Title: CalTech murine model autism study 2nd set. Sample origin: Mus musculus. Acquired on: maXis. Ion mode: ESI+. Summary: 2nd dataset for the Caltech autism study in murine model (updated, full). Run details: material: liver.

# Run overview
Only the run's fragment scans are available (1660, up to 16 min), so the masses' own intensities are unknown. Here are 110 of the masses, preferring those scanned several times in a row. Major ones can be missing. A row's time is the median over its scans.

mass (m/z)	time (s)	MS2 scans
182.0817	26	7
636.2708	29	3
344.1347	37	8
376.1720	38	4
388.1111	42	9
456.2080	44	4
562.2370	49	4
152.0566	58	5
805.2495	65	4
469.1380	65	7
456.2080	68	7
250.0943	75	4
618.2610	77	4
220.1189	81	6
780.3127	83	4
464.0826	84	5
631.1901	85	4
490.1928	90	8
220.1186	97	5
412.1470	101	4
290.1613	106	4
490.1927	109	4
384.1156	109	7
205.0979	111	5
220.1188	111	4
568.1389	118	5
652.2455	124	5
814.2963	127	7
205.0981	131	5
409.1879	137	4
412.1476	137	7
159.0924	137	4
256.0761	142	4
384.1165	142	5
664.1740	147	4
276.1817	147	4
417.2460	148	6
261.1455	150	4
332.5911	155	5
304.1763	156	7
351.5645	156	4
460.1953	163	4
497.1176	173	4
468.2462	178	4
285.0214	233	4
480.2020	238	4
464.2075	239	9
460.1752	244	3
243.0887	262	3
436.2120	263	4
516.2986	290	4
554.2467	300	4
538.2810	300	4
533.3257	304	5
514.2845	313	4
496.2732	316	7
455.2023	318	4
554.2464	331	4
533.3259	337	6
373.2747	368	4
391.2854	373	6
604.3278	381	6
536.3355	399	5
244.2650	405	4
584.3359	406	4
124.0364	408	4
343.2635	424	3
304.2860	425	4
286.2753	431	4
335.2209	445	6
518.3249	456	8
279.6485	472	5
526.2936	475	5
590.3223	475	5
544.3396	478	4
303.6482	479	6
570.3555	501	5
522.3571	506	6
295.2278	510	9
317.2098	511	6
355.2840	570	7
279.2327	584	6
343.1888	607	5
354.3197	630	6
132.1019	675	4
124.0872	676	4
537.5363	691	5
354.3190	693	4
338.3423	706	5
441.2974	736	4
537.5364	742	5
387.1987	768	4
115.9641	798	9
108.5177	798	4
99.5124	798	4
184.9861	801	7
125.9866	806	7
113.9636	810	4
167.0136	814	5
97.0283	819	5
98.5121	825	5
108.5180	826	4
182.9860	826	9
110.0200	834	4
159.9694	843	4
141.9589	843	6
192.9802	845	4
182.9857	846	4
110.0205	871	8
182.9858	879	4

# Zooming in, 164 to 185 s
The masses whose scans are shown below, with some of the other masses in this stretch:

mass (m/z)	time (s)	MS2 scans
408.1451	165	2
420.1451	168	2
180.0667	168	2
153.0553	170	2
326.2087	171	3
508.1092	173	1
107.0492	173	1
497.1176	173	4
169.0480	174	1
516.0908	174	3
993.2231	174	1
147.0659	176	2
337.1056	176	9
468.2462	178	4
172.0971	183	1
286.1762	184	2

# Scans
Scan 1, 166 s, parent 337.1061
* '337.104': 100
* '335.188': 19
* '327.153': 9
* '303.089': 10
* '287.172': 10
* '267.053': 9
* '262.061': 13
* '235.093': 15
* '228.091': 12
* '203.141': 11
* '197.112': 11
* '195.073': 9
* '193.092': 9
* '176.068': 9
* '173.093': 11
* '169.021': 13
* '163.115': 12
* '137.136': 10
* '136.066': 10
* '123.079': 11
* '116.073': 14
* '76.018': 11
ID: Ion formula probably C18H18NaO5+. This ion alone may not settle the call.

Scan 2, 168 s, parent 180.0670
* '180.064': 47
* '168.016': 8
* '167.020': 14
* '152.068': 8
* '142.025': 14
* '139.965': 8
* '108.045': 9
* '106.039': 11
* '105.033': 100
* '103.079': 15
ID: Ion formula probably C9H10NO3+. This scan alone may not settle the call. Confidence 0.87.
Peak formulas, by exact mass: 108.045 C6H6NO+ (loss of C3H4O2); 105.033 C7H5O+ (loss of C2H5NO2)

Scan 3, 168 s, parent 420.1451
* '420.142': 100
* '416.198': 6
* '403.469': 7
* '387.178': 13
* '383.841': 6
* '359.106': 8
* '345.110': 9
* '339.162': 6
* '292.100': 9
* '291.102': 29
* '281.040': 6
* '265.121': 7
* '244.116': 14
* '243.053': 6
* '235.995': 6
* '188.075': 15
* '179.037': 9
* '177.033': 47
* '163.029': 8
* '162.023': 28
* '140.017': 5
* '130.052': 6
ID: Precursor loses C5H7NO3 to 291.102. No confident formula. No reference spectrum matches.

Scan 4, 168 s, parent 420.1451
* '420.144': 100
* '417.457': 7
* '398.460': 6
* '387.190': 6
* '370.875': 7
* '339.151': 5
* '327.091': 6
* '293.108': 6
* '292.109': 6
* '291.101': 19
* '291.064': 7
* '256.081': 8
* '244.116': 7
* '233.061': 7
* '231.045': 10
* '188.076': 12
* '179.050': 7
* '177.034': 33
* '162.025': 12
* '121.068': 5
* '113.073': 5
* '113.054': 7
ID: Precursor loses C5H7NO3 to 291.101. No confident formula. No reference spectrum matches.

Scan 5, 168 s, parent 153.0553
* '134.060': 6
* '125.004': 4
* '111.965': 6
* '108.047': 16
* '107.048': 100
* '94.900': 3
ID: Likely formula C8H8O3 ([M+H]+, ion C8H9O3+). Confidence 0.98.
Peak formulas, by exact mass: 107.048 C7H7O+ (loss of CH2O2)

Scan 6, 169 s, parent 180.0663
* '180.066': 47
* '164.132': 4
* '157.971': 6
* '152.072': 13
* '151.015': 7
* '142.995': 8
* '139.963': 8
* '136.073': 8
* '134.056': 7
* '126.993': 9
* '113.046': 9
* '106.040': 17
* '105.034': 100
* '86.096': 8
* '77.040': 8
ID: Composition C9H10NO3+; not identified further. This scan alone may not settle the call. Confidence 0.98.
Peak formulas, by exact mass: 180.066 C9H10NO3+ precursor; 152.072 C8H10NO2+ (loss of CO); 105.034 C7H5O+ (loss of C2H5NO2); 77.040 C6H5+ (loss of C3H5NO3)
Structure candidates for C9H9NO3 [M+H]+, most likely first: Hippuric acid, O=C(O)CNC(=O)c1ccccc1 (14%); not listed (86%)

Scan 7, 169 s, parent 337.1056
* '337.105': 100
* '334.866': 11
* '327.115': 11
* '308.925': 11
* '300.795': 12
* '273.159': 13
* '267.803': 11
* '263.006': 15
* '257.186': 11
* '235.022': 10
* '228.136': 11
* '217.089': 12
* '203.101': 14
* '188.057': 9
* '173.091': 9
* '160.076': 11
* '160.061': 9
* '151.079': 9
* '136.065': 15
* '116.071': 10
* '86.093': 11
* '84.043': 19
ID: Composition C18H18NaO5+; not identified further. This ion alone may not settle the call. Much of the strong signal is not assigned to this ion.

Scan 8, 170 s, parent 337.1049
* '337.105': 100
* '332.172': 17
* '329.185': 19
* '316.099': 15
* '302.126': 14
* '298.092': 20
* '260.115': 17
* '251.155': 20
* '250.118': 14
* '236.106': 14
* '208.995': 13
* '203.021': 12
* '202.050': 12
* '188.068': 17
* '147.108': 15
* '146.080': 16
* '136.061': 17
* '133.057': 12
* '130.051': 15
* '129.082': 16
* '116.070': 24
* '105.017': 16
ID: Composition C18H18NaO5+; not identified further. This ion alone may not settle the call. Much of the strong signal is not assigned to this ion.

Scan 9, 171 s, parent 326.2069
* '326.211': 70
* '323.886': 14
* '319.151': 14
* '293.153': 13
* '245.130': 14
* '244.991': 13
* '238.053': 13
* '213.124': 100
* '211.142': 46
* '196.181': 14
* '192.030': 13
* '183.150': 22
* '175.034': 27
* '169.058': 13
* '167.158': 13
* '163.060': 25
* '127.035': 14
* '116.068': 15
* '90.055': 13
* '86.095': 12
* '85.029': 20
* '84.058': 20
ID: Ion formula probably C16H28N3O4+. Confidence 0.58.
Peak formulas, by exact mass: 326.211 C16H28N3O4+ precursor; 245.130 C14H17N2O2+; 213.124 C10H17N2O3+ (loss of C6H11NO); 196.181 C11H22N3+ (loss of C5H6O4); 183.150 C10H19N2O+ (loss of C6H9NO3); 90.055 C3H8NO2+; 85.029 C4H5O2+
Structure candidates for C16H27N3O4 [M+H]+, most likely first: Ile-Pro-Pro, CCC(C)C(N)C(=O)N1CCCC1C(=O)N1CCCC1C(=O)O (38%); Leu-Pro-Pro, CC(C)CC(N)C(=O)N1CCCC1C(=O)N1CCCC1C(=O)O (11%); not listed (51%)

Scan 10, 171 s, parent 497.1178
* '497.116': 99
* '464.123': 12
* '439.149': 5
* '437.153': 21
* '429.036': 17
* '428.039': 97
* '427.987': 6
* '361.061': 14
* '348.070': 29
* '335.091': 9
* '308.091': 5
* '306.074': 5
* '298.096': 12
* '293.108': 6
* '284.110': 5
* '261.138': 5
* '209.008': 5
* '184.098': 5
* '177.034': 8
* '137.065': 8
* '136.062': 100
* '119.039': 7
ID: Likely formula C18H21N6O9P ([M+H]+, ion C18H22N6O9P+). Confidence 0.75. Class: Purine nucleotides.
Peak formulas, by exact mass: 497.116 C18H22N6O9P+ precursor; 348.070 C10H15N5O7P+ (loss of C8H7NO2)
Structure candidates for C18H21N6O9P [M+H]+, most likely first: 2-Amino-3-hydroxy-4-methylbenzoyl-AMP, Cc1ccc(C(=O)OP(=O)(O)OCC2OC(n3cnc4c(N)ncnc43)C(O)C2O)c(N)c1O (47%); Cc1ncc(COP(=O)(O)OC2C(CO)OC(n3cnc4c(N)ncnc43)C2O)c(C=O)c1O (8%); not listed (45%)

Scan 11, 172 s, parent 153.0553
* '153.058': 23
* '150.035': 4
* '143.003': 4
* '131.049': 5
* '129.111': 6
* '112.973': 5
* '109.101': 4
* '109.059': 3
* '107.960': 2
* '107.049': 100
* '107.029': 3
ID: Likely formula C8H8O3 ([M+H]+, ion C8H9O3+). Confidence 0.95.
Peak formulas, by exact mass: 107.049 C7H7O+ (loss of CH2O2)
Structure candidates for C8H8O3 [M+H]+, most likely first: Mandelic acid, O=C(O)C(O)c1ccccc1 (35%); not listed (65%)

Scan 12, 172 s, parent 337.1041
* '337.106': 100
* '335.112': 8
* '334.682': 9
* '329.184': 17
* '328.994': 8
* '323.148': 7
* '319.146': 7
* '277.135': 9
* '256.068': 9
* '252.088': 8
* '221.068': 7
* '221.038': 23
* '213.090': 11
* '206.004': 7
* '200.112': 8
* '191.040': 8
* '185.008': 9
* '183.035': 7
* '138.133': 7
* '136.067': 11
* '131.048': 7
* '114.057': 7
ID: Ion formula probably C18H18NaO5+. This ion alone may not settle the call.

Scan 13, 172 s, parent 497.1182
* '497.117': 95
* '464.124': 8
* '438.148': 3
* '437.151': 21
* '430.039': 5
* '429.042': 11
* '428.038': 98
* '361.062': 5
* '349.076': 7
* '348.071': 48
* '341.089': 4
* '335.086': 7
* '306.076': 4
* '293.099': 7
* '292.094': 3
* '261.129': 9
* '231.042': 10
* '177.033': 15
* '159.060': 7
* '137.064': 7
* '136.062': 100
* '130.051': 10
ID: Ion formula probably C18H22N6O9P+. This scan alone may not settle the call. Confidence 0.70.
Peak formulas, by exact mass: 497.117 C18H22N6O9P+ precursor; 130.051 C5H8NO3+
Structure candidates for C18H21N6O9P [M+H]+, most likely first: 2-Amino-3-hydroxy-4-methylbenzoyl-AMP, Cc1ccc(C(=O)OP(=O)(O)OCC2OC(n3cnc4c(N)ncnc43)C(O)C2O)c(N)c1O (27%); Cc1ncc(COP(=O)(O)OC2C(CO)OC(n3cnc4c(N)ncnc43)C2O)c(C=O)c1O (4%); not listed (69%)

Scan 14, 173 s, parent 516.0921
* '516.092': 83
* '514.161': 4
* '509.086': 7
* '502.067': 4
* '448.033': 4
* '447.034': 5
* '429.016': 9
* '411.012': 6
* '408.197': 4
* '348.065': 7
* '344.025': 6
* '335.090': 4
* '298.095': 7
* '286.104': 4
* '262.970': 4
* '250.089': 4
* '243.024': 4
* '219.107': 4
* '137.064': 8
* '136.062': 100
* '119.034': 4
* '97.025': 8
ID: Ion formula probably C14H24N5O12P2+. Confidence 0.61. Class: Purine nucleotides.
Peak formulas, by exact mass: 516.092 C14H24N5O12P2+ precursor; 447.034 C10H17N4O12P2+ (loss of C4H7N); 411.012 C10H13N4O10P2+ (loss of C4H11NO2); 136.062 C5H6N5+
Structure candidates for C14H23N5O12P2 [M+H]+, most likely first: COC(CO)COP(=O)(O)OP(=O)(O)OCC1OC(n2cnc3c(N)ncnc32)C(O)C1O (38%); CC(O)C(O)COP(=O)(O)OP(=O)(O)OCC1OC(n2cnc3c(N)ncnc32)C(O)C1O (19%); not listed (43%)

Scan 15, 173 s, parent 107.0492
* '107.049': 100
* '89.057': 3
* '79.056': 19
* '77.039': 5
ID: Composition C7H7O+; not identified further. May be an in-source fragment.

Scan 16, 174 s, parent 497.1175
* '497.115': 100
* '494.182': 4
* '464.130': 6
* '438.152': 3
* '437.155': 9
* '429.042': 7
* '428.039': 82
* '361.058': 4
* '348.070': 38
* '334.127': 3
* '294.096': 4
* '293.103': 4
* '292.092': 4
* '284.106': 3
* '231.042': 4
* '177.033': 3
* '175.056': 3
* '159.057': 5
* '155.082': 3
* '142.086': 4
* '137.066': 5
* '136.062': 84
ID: Ion formula probably C18H22N6O9P+. This scan alone may not settle the call. Confidence 0.72.
Structure candidates for C18H21N6O9P [M+H]+, most likely first: 2-Amino-3-hydroxy-4-methylbenzoyl-AMP, Cc1ccc(C(=O)OP(=O)(O)OCC2OC(n3cnc4c(N)ncnc43)C(O)C2O)c(N)c1O (27%); Cc1ncc(COP(=O)(O)OC2C(CO)OC(n3cnc4c(N)ncnc43)C2O)c(C=O)c1O (4%); not listed (69%)

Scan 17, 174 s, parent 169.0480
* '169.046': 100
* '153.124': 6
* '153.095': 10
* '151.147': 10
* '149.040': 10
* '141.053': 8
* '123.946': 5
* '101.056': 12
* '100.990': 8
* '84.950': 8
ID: Composition C6H10NaO4+; not identified further. This ion alone may not settle the call.

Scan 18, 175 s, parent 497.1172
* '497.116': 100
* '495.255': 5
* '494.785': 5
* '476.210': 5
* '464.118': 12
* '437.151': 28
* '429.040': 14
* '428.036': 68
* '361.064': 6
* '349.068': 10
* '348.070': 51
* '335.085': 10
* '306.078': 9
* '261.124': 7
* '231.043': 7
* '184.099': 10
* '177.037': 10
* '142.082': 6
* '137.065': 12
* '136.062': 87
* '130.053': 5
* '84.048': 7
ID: Ion formula probably C18H22N6O9P+. This scan alone may not settle the call. Confidence 0.69.
Peak formulas, by exact mass: 497.116 C18H22N6O9P+ precursor; 184.099 C9H14NO3+
Structure candidates for C18H21N6O9P [M+H]+, most likely first: 2-Amino-3-hydroxy-4-methylbenzoyl-AMP, Cc1ccc(C(=O)OP(=O)(O)OCC2OC(n3cnc4c(N)ncnc43)C(O)C2O)c(N)c1O (27%); Cc1ncc(COP(=O)(O)OC2C(CO)OC(n3cnc4c(N)ncnc43)C2O)c(C=O)c1O (4%); not listed (69%)

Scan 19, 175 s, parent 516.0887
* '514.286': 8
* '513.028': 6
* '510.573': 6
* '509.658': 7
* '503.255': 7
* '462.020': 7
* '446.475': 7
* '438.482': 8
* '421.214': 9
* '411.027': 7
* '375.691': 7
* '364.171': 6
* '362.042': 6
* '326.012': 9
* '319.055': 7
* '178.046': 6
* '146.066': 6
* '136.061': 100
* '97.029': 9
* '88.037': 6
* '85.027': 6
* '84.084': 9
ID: Ion formula probably C14H24N5O12P2+. Confidence 0.59. Class: Purine nucleotides.
Peak formulas, by exact mass: 178.046 C4H8N3O5+; 97.029 C5H5O2+

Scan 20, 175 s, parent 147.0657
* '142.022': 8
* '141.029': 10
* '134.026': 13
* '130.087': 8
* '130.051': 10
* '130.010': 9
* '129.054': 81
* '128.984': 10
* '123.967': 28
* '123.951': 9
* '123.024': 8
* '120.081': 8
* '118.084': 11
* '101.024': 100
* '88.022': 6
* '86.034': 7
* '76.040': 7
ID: [M+H]+ of C6H10O4; best candidate, uncertain: 4-Ethoxy-4-oxobutanoic acid, CCOC(=O)CCC(=O)O. Confidence 0.66.
Peak formulas, by exact mass: 129.054 C6H9O3+ (loss of H2O); 101.024 C4H5O3+ (loss of C2H6O)
Structure candidates for C6H10O4 [M+H]+, most likely first: 4-Ethoxy-4-oxobutanoic acid, CCOC(=O)CCC(=O)O (66%); not listed (34%)

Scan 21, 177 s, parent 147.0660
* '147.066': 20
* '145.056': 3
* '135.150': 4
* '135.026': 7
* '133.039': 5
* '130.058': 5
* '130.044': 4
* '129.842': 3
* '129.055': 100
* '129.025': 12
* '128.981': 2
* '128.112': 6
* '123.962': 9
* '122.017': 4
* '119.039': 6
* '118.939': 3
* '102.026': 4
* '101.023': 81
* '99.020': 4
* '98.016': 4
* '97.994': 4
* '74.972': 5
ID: Likely formula C6H10O4 ([M+H]+, ion C6H11O4+). Confidence 0.87.
Peak formulas, by exact mass: 147.066 C6H11O4+ precursor; 129.055 C6H9O3+ (loss of H2O); 101.023 C4H5O3+ (loss of C2H6O)
Structure candidates for C6H10O4 [M+H]+, most likely first: 4-Ethoxy-4-oxobutanoic acid, CCOC(=O)CCC(=O)O (44%); not listed (56%)

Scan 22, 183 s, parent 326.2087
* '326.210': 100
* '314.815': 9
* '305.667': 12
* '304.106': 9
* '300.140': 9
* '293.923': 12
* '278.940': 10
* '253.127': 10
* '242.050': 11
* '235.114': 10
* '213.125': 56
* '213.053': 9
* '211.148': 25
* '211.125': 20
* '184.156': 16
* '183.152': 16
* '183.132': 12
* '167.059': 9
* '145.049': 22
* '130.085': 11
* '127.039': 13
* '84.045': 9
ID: Ion formula probably C16H28N3O4+.

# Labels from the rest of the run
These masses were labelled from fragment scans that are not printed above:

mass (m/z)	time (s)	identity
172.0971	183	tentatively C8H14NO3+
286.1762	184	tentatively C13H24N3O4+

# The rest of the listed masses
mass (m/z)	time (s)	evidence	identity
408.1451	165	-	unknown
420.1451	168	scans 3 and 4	unknown
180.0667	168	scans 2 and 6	tentatively C9H10NO3+
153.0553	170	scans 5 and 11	probably C8H8O3 [M+H]+
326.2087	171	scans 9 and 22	tentatively C16H28N3O4+
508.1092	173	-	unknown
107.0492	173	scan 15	probably C7H7O+
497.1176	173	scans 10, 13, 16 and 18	probably C18H21N6O9P [M+H]+
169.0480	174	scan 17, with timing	probably [M+Na]+ of the molecule that gives 147.0659 (tentatively 4-Ethoxy-4-oxobutanoic acid)
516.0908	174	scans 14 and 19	tentatively C14H24N5O12P2+
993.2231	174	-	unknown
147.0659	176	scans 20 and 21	tentatively 4-Ethoxy-4-oxobutanoic acid, C6H10O4 [M+H]+
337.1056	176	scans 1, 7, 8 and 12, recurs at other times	tentatively C18H18NaO5+ (perhaps background, or a peak's tail)
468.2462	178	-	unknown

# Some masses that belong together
- At 176 s, 2 masses probably come from one molecule, tentatively 4-Ethoxy-4-oxobutanoic acid (C6H10O4): 147.0659 [M+H]+ and 169.0480 [M+Na]+.